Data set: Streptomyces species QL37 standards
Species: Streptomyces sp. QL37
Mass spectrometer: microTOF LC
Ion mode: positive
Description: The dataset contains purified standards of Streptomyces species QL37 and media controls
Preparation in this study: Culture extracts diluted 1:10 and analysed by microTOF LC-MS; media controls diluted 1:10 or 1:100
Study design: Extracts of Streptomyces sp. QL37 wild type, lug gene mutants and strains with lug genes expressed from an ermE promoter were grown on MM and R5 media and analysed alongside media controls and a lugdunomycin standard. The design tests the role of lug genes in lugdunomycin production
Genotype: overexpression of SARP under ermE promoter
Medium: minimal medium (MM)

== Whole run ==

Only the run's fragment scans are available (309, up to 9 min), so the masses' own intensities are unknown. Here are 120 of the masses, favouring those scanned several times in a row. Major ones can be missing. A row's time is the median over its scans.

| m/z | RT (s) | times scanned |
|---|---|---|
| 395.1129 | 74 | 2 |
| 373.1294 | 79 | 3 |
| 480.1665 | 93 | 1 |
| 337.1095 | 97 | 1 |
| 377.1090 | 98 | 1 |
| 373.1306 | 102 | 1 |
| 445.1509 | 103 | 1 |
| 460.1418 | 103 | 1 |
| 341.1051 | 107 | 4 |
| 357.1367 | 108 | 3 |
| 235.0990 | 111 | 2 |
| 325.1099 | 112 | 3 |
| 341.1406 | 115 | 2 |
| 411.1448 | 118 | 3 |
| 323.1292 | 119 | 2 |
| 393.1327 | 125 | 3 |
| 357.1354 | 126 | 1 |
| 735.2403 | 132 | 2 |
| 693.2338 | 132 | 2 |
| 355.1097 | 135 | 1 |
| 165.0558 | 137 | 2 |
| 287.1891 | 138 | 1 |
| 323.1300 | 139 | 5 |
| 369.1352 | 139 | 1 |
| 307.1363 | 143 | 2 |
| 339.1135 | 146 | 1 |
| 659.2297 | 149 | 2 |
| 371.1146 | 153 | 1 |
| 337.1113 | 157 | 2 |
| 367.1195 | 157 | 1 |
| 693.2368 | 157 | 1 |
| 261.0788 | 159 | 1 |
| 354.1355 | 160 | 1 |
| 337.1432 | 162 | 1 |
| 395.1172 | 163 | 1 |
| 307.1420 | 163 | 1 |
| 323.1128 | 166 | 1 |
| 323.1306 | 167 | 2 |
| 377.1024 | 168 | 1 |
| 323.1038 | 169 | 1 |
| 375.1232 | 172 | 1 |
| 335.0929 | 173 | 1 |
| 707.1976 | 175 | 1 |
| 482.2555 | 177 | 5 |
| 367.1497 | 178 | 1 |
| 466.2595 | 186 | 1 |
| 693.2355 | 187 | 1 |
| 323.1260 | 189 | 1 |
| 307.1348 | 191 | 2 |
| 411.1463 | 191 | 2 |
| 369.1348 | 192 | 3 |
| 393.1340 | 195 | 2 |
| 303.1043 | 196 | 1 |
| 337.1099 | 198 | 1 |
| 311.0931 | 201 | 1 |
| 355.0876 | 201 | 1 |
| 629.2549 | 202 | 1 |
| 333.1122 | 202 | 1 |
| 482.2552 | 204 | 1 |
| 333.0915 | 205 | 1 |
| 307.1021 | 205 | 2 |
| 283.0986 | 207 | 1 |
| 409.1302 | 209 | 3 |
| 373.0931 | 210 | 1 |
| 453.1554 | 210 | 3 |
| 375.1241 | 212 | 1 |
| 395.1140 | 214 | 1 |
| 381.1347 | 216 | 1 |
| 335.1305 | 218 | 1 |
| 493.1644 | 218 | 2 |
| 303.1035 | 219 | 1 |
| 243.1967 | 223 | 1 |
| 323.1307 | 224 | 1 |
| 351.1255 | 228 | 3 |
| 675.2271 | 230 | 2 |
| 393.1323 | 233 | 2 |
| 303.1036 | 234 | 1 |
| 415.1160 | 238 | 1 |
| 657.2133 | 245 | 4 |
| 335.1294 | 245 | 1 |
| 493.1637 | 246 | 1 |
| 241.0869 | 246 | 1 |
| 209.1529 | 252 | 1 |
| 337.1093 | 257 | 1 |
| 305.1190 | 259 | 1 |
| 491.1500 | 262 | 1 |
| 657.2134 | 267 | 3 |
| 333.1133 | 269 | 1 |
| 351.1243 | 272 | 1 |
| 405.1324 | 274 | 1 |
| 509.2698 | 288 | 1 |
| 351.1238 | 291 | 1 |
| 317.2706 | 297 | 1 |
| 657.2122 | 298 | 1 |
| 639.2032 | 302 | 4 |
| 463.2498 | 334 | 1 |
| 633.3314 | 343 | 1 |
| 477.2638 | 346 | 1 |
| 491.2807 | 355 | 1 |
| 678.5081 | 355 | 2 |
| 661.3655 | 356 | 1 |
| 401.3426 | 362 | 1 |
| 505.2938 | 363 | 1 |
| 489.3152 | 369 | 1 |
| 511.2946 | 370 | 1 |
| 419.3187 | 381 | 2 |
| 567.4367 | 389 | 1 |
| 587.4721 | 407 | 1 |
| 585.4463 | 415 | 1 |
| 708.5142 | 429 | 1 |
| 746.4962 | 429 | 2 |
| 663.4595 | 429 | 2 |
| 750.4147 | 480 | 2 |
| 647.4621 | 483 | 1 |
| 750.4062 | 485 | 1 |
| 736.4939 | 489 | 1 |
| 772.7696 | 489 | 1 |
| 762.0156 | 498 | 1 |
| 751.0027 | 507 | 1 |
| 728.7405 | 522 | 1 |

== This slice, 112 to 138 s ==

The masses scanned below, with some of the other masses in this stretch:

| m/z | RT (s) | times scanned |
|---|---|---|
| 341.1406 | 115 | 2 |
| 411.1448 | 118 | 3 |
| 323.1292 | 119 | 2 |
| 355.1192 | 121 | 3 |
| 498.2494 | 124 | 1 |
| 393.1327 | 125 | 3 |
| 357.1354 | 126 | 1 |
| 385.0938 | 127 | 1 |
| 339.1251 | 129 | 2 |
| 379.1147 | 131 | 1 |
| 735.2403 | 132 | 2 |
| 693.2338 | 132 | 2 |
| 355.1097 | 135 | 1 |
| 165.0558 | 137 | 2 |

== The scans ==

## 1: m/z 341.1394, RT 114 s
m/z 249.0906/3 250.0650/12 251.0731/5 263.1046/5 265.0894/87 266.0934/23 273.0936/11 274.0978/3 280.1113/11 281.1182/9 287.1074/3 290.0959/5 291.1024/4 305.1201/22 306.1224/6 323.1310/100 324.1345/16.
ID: Ion C20H21O5+, likely [M+H]+ of C20H20O5; structure open.
Peak formulas, by exact mass: 251.0731 C16H11O3+ (C4H10O2 lost); 263.1046 C18H15O2+ (C2H6O3 lost); 273.0936 C19H13O2+; 281.1182 C18H17O3+ (C2H4O2 lost); 305.1201 C20H17O3+ (2 H2O lost); 323.1310 C20H19O4+ (H2O lost)
Candidates for C20H20O5 [M+H]+, with the chance of each: 0.27 Hydranthomycin, COc1cccc2c1C(O)c1ccc3c(c1C2O)C(=O)CC(C)(O)C3; 0.04 Rubiginone L, COc1cccc2c1C(=O)c1ccc3c(c1C2O)C(O)CC(C)C3O; 0.04 COc1cccc2c1Cc1c(O)cc3c(c1C2=O)C(O)CC(C)(O)C3; 0.65 not listed

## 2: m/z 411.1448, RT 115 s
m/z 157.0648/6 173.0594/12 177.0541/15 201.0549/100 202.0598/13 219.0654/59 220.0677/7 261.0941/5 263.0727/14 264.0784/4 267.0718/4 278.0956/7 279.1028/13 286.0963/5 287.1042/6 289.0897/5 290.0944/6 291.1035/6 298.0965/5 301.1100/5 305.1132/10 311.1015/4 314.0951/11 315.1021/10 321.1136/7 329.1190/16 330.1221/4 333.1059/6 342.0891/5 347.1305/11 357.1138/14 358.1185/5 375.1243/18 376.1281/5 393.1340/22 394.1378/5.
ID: Ion C23H23O7+, likely [M+H]+ of C23H22O7; structure open.
Peak formulas, by exact mass: 157.0648 C11H9O+; 173.0594 C11H9O2+; 177.0541 C10H9O3+; 201.0549 C12H9O3+; 219.0654 C12H11O4+; 261.0941 C11H17O7+; 263.0727 C17H11O3+; 279.1028 C18H15O3+; 287.1042 C20H15O2+; 301.1100 C17H17O5+; 315.1021 C21H15O3+; 321.1136 C20H17O4+ (C3H6O3 lost); 329.1190 C22H17O3+; 347.1305 C22H19O4+ (CH2O2 + H2O lost); 357.1138 C23H17O4+ (3 H2O lost); 375.1243 C23H19O5+ (2 H2O lost); 393.1340 C23H21O6+ (H2O lost)

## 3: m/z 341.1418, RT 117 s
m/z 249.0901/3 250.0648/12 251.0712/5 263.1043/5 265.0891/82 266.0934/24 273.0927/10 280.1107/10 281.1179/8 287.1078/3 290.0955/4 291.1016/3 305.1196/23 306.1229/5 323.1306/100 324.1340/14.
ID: Ion C20H21O5+, likely [M+H]+ of C20H20O5; structure open.
Peak formulas, by exact mass: 251.0712 C16H11O3+ (C4H10O2 lost); 263.1043 C18H15O2+ (C2H6O3 lost); 273.0927 C19H13O2+; 281.1179 C18H17O3+ (C2H4O2 lost); 305.1196 C20H17O3+ (2 H2O lost); 323.1306 C20H19O4+ (H2O lost)
Candidates for C20H20O5 [M+H]+, with the chance of each: 0.27 Hydranthomycin, COc1cccc2c1C(O)c1ccc3c(c1C2O)C(=O)CC(C)(O)C3; 0.04 Rubiginone L, COc1cccc2c1C(=O)c1ccc3c(c1C2O)C(O)CC(C)C3O; 0.04 COc1cccc2c1Cc1c(O)cc3c(c1C2=O)C(O)CC(C)(O)C3; 0.65 not listed

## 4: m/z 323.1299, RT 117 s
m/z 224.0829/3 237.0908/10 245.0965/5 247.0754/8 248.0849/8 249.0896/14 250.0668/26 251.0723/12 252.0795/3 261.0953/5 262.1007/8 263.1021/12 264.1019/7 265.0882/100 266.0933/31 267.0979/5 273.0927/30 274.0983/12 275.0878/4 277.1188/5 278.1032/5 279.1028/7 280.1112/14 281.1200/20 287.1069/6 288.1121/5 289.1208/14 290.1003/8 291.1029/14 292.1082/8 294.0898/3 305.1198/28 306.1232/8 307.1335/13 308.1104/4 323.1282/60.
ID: Elutes with scan 1, and together they fit one molecule, C20H20O5, as [M+H]+ there and [M+H-H2O]+ here. The ion is then C20H19O4+.
Peak formulas, by exact mass: 237.0908 C16H13O2+ (C4H6O2 lost); 245.0965 C18H13O+ (C2H6O3 lost); 247.0754 C17H11O2+ (C3H8O2 lost); 249.0896 C17H13O2+ (C3H6O2 lost); 265.0882 C17H13O3+ (C3H6O lost); 273.0927 C19H13O2+; 279.1028 C18H15O3+ (C2H4O lost); 281.1200 C18H17O3+ (C2H2O lost); 287.1069 C20H15O2+ (2 H2O lost); 305.1198 C20H17O3+ (H2O lost); 323.1282 C20H19O4+ precursor

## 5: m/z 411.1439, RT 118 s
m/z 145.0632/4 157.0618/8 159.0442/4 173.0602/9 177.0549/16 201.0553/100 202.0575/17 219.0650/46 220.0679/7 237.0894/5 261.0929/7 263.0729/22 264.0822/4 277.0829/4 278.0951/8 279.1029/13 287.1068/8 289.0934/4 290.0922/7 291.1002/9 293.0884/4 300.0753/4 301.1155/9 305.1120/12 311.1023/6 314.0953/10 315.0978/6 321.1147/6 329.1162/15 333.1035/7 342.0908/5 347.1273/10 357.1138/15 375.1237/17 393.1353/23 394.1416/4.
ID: Ion C23H23O7+, likely [M+H]+ of C23H22O7; structure open.
Peak formulas, by exact mass: 145.0632 C10H9O+; 159.0442 C10H7O2+; 173.0602 C11H9O2+; 177.0549 C10H9O3+; 201.0553 C12H9O3+; 219.0650 C12H11O4+; 237.0894 C16H13O2+; 261.0929 C18H13O2+; 263.0729 C17H11O3+; 277.0829 C18H13O3+; 279.1029 C18H15O3+; 287.1068 C20H15O2+; 315.0978 C21H15O3+; 321.1147 C20H17O4+ (C3H6O3 lost); 329.1162 C22H17O3+; 347.1273 C22H19O4+ (CH2O2 + H2O lost); 357.1138 C23H17O4+ (3 H2O lost); 375.1237 C23H19O5+ (2 H2O lost); 393.1353 C23H21O6+ (H2O lost)

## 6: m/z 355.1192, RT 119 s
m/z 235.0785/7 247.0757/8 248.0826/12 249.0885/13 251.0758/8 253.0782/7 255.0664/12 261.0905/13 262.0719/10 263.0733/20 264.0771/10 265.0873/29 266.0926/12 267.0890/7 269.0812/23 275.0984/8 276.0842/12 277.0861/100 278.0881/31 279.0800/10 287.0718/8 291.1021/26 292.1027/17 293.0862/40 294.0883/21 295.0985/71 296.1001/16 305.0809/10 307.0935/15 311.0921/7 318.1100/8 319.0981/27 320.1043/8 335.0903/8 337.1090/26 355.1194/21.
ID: Ion C20H19O6+, likely [M+H]+ of C20H18O6; structure open.
Peak formulas, by exact mass: 247.0757 C17H11O2+; 249.0885 C17H13O2+; 255.0664 C15H11O4+; 261.0905 C18H13O2+ (C2H6O4 lost); 263.0733 C17H11O3+ (C3H8O3 lost); 265.0873 C17H13O3+ (C3H6O3 lost); 269.0812 C16H13O4+ (C4H6O2 lost); 277.0861 C18H13O3+ (C2H6O3 lost); 287.0718 C19H11O3+; 295.0985 C18H15O4+ (C2H4O2 lost); 305.0809 C19H13O4+; 307.0935 C19H15O4+ (CH4O2 lost); 311.0921 C18H15O5+ (C2H4O lost); 319.0981 C20H15O4+ (2 H2O lost); 337.1090 C20H17O5+ (H2O lost); 355.1194 C20H19O6+ precursor
Candidates for C20H18O6 [M+H]+, with the chance of each: 0.26 Viridiol, COC1C(O)c2coc3c2C(C)(c2ccc4c(c2C3=O)CCC4=O)C1O; 0.06 COc1cccc2c1C(=O)c1ccc3c(c1C2=O)C(O)CC(C)(O)C3O; 0.68 not listed

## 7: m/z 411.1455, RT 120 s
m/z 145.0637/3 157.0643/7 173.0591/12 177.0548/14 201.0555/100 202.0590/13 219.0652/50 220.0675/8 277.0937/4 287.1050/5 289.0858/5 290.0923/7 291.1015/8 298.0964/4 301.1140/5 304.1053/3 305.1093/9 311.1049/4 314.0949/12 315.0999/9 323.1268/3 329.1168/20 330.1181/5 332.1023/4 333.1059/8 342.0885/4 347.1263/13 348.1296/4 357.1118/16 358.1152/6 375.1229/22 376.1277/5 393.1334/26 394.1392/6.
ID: Ion C23H23O7+, likely [M+H]+ of C23H22O7; structure open.
Peak formulas, by exact mass: 157.0643 C11H9O+; 173.0591 C11H9O2+; 177.0548 C10H9O3+; 201.0555 C12H9O3+; 219.0652 C12H11O4+; 287.1050 C20H15O2+; 289.0858 C19H13O3+; 311.1049 C22H15O2+; 315.0999 C21H15O3+; 329.1168 C22H17O3+; 347.1263 C22H19O4+ (CH2O2 + H2O lost); 357.1118 C23H17O4+ (3 H2O lost); 375.1229 C23H19O5+ (2 H2O lost); 393.1334 C23H21O6+ (H2O lost)

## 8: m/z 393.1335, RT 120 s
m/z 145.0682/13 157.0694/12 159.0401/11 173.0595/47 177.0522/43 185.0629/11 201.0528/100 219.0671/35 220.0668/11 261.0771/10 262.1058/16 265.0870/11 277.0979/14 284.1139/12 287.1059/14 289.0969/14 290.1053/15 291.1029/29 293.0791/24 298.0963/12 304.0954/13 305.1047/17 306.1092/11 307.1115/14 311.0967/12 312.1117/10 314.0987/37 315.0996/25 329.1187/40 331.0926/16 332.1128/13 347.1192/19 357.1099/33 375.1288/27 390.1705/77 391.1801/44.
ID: Best ion formula, uncertain: C23H21O6+. This ion alone may not settle the call.
Peak formulas, by exact mass: 173.0595 C11H9O2+; 201.0528 C12H9O3+; 219.0671 C12H11O4+; 261.0771 C14H13O5+; 265.0870 C17H13O3+; 277.0979 C22H13+; 287.1059 C20H15O2+; 293.0791 C18H13O4+; 305.1047 C16H17O6+ (C7H4 lost); 315.0996 C21H15O3+ (C2H6O3 lost); 329.1187 C22H17O3+ (CH2O2 + H2O lost); 331.0926 C21H15O4+ (C2H6O2 lost); 357.1099 C23H17O4+ (2 H2O lost)

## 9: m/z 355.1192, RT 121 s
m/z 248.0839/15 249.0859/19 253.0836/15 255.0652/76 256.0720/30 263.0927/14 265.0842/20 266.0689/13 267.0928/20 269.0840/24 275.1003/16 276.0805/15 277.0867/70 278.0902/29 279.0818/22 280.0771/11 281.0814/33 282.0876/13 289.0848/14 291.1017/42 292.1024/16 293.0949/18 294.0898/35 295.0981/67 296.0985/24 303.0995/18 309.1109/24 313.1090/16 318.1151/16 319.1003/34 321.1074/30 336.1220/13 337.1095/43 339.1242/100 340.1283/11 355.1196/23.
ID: The ion is C20H19O6+.
Peak formulas, by exact mass: 253.0836 C16H13O3+; 255.0652 C15H11O4+; 263.0927 C14H15O5+ (C6H4O lost); 265.0842 C17H13O3+ (C3H6O3 lost); 277.0867 C18H13O3+ (C2H6O3 lost); 281.0814 C17H13O4+ (C3H6O2 lost); 289.0848 C19H13O3+; 295.0981 C18H15O4+ (C2H4O2 lost); 309.1109 C19H17O4+ (CH2O2 lost); 313.1090 C18H17O5+ (C2H2O lost); 337.1095 C20H17O5+ (H2O lost); 355.1196 C20H19O6+ precursor

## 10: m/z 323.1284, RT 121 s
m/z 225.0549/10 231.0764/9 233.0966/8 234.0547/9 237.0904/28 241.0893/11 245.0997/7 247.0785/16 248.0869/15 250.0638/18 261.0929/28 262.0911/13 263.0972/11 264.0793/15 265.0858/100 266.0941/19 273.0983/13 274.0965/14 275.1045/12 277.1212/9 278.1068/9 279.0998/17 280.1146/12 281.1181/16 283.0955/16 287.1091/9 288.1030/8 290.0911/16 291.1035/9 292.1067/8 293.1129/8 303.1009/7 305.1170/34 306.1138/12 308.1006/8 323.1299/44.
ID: Appears at about the same time as scan 1, and together they fit one molecule, C20H20O5, as [M+H]+ there and [M+H-H2O]+ here. The ion is then C20H19O4+.
Peak formulas, by exact mass: 225.0549 C14H9O3+ (C6H10O lost); 233.0966 C17H13O+ (C3H6O3 lost); 237.0904 C16H13O2+ (C4H6O2 lost); 261.0929 C18H13O2+ (C2H6O2 lost); 265.0858 C17H13O3+ (C3H6O lost); 275.1045 C19H15O2+ (CH4O2 lost); 277.1212 C19H17O2+ (CH2O2 lost); 279.0998 C18H15O3+ (C2H4O lost); 281.1181 C18H17O3+ (C2H2O lost); 283.0955 C17H15O4+ (C3H4 lost); 287.1091 C20H15O2+ (2 H2O lost); 305.1170 C20H17O3+ (H2O lost); 323.1299 C20H19O4+ precursor

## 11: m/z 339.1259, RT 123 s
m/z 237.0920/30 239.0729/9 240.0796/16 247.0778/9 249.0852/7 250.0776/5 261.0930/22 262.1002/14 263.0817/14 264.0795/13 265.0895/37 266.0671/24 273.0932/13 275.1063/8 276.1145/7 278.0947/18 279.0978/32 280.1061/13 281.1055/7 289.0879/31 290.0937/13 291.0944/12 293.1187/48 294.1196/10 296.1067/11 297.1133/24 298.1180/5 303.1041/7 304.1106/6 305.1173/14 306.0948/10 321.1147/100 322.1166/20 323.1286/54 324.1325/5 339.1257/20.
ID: Ion C20H19O5+, likely [M+H]+ of C20H18O5; structure open.
Peak formulas, by exact mass: 237.0920 C16H13O2+; 239.0729 C15H11O3+; 247.0778 C17H11O2+ (C3H8O3 lost); 261.0930 C18H13O2+ (C2H6O3 lost); 273.0932 C19H13O2+; 275.1063 C19H15O2+ (CH2O2 + H2O lost); 289.0879 C19H13O3+; 293.1187 C19H17O3+ (CH2O2 lost); 297.1133 C18H17O4+ (C2H2O lost); 303.1041 C20H15O3+ (2 H2O lost); 321.1147 C20H17O4+ (H2O lost); 339.1257 C20H19O5+ precursor
Candidates for C20H18O5 [M+H]+, with the chance of each: 0.04 COc1cccc2c1C1Oc3ccc4c(c3C2O1)C(=O)CC(C)(O)C4; 0.03 12-deoxo-12-hydroxy-8-O-methyltetrangomycin, COc1cccc2c1C(=O)c1ccc3c(c1C2O)C(=O)CC(C)(O)C3; 0.03 Donghaecyclinone A, COc1cccc2c1C1Oc3ccc4c(c3C2O1)C(=O)CC(C)C4O; 0.90 not listed

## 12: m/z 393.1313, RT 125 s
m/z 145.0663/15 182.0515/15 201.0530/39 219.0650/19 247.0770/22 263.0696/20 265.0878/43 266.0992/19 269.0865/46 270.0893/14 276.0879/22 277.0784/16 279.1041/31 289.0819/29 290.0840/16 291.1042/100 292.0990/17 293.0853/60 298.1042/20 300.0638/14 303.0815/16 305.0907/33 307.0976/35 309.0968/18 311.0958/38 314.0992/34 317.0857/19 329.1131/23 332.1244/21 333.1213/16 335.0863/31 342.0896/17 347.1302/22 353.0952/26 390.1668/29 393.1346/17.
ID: Precursor loses CH2O2 + H2O to 329.1131. No formula scored well. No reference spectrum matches.

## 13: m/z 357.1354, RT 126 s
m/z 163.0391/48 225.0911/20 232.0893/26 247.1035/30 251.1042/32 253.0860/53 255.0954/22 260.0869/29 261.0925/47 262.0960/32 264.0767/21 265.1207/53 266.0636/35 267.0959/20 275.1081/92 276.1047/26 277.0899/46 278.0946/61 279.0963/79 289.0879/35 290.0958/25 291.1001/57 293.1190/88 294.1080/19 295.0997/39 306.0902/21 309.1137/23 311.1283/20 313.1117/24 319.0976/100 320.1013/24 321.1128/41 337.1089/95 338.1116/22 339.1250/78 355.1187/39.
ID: Ion C20H21O6+, likely [M+H]+ of C20H20O6; structure open.
Peak formulas, by exact mass: 163.0391 C9H7O3+; 225.0911 C15H13O2+; 251.1042 C17H15O2+; 253.0860 C16H13O3+; 261.0925 C18H13O2+; 265.1207 C18H17O2+ (C2H4O4 lost); 275.1081 C19H15O2+; 289.0879 C19H13O3+; 293.1190 C19H17O3+ (CH2O2 + H2O lost); 295.0997 C18H15O4+ (C2H6O2 lost); 309.1137 C19H17O4+ (CH4O2 lost); 311.1283 C19H19O4+ (CH2O2 lost); 321.1128 C20H17O4+ (2 H2O lost); 339.1250 C20H19O5+ (H2O lost)
Candidates for C20H20O6 [M+H]+, with the chance of each: 0.05 COc1cccc2c1C(c1c(O)ccc3c1C(=O)CC(C)(O)C3)OC2O; 0.05 COc1cccc2c1C(O)C13C=CC4=C(C(=O)CC(C)(O)C4)C1(O3)C2O; 0.90 not listed

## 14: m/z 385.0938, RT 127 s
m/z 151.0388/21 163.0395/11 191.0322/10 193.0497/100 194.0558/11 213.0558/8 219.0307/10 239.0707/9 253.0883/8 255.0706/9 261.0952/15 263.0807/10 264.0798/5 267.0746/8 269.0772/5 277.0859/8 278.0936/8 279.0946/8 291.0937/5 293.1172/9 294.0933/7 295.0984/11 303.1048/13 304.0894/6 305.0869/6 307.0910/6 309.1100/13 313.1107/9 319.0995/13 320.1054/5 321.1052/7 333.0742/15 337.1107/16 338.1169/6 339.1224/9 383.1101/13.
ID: Best ion formula, uncertain: C20H17O8+.
Peak formulas, by exact mass: 151.0388 C8H7O3+; 163.0395 C9H7O3+; 191.0322 C10H7O4+; 193.0497 C10H9O4+; 213.0558 C13H9O3+; 219.0307 C11H7O5+; 239.0707 C15H11O3+; 253.0883 C16H13O3+; 277.0859 C18H13O3+; 295.0984 C18H15O4+ (C2H2O4 lost)

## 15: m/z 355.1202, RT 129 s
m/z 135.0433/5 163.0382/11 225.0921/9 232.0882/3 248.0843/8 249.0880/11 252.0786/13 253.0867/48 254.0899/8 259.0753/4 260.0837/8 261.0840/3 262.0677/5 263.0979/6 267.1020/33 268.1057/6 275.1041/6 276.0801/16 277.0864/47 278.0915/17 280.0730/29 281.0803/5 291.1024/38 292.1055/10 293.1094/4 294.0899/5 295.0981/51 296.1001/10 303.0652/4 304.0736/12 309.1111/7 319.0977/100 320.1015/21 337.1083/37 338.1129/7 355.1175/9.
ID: The ion is C20H19O6+.
Peak formulas, by exact mass: 135.0433 C8H7O2+; 163.0382 C9H7O3+; 225.0921 C15H13O2+; 249.0880 C17H13O2+; 253.0867 C16H13O3+; 267.1020 C17H15O3+ (C3H4O3 lost); 275.1041 C19H15O2+ (CH4O4 lost); 277.0864 C18H13O3+ (C2H6O3 lost); 281.0803 C17H13O4+ (C3H6O2 lost); 295.0981 C18H15O4+ (C2H4O2 lost); 309.1111 C19H17O4+ (CH2O2 lost); 319.0977 C20H15O4+ (2 H2O lost); 337.1083 C20H17O5+ (H2O lost); 355.1175 C20H19O6+ precursor

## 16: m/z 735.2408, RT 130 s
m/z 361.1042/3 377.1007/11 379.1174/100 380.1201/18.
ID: Formula candidates: C31H43O20+, score 0.26. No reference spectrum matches.

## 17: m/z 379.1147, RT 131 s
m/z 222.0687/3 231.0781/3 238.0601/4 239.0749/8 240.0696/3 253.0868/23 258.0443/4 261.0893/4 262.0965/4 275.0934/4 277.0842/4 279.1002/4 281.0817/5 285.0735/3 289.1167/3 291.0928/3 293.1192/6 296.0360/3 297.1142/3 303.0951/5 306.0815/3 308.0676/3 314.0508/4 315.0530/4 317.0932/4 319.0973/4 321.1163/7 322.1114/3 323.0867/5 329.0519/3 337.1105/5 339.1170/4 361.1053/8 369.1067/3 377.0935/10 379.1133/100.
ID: Comes out with scan 13, and the two masses fit one molecule, C20H20O6, as [M+H]+ there and [M+Na]+ here. The ion is then C20H20NaO6+.
Peak formulas, by exact mass: 253.0868 C16H13O3+; 275.0934 C15H15O5+; 289.1167 C18H18NaO2+ (C2H2O4 lost); 293.1192 C19H17O3+ (CH3NaO3 lost); 297.1142 C18H17O4+ (C2H3NaO2 lost); 323.0867 C17H16NaO5+ (C3H4O lost); 337.1105 C20H17O5+; 361.1053 C20H18NaO5+ (H2O lost); 379.1133 C20H20NaO6+ precursor

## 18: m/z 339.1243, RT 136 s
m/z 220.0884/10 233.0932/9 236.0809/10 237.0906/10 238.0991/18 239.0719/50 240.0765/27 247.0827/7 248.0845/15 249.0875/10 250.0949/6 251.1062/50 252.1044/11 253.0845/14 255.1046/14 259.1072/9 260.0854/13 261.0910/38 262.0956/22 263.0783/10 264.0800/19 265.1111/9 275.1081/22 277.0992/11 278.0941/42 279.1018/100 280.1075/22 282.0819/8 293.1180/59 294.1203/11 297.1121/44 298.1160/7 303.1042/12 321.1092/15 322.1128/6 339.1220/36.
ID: Ion C20H19O5+, likely [M+H]+ of C20H18O5; structure open.
Peak formulas, by exact mass: 237.0906 C16H13O2+; 239.0719 C15H11O3+; 251.1062 C17H15O2+ (C3H4O3 lost); 253.0845 C16H13O3+ (C4H6O2 lost); 261.0910 C18H13O2+ (C2H6O3 lost); 275.1081 C19H15O2+ (CH2O2 + H2O lost); 279.1018 C18H15O3+ (C2H4O2 lost); 293.1180 C19H17O3+ (CH2O2 lost); 297.1121 C18H17O4+ (C2H2O lost); 303.1042 C20H15O3+ (2 H2O lost); 321.1092 C20H17O4+ (H2O lost); 339.1220 C20H19O5+ precursor
Candidates for C20H18O5 [M+H]+, with the chance of each: 0.33 COc1cccc2c1C1Oc3ccc4c(c3C2O1)C(=O)CC(C)(O)C4; 0.08 COc1cccc2c1C1OC2C23OC12C=CC1=C3C(=O)CC(C)(O)C1; 0.07 12-deoxo-12-hydroxy-8-O-methyltetrangomycin, COc1cccc2c1C(=O)c1ccc3c(c1C2O)C(=O)CC(C)(O)C3; 0.52 not listed

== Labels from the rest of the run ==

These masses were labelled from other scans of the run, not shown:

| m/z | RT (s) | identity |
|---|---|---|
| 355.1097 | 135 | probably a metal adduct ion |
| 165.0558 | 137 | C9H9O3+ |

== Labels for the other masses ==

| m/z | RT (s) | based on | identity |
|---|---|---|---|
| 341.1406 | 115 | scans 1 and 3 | probably C20H20O5 [M+H]+ |
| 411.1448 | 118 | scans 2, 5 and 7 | probably C23H22O7 [M+H]+ |
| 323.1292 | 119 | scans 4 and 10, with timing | probably [M+H-H2O]+ of the molecule that gives 341.1406 (C20H20O5) |
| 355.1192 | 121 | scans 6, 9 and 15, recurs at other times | probably C20H18O6 [M+H]+ (perhaps background, or a peak's tail) |
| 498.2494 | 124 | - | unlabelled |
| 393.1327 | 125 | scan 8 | tentatively C23H21O6+ |
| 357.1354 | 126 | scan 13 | probably C20H20O6 [M+H]+ |
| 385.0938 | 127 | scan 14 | tentatively C20H17O8+ |
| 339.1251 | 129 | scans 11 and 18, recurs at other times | probably C20H18O5 [M+H]+ (perhaps background, or a peak's tail) |
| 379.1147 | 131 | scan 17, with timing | probably [M+Na]+ of the molecule that gives 357.1354 (C20H20O6) |
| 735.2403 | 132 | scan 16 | unlabelled |
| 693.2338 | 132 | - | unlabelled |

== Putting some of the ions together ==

- At 115 s, 2 masses probably come from one molecule, C20H20O5: 341.1406 [M+H]+ and 323.1292 [M+H-H2O]+.
- At 126 s, 2 masses probably come from one molecule, C20H20O6: 357.1354 [M+H]+ and 379.1147 [M+Na]+.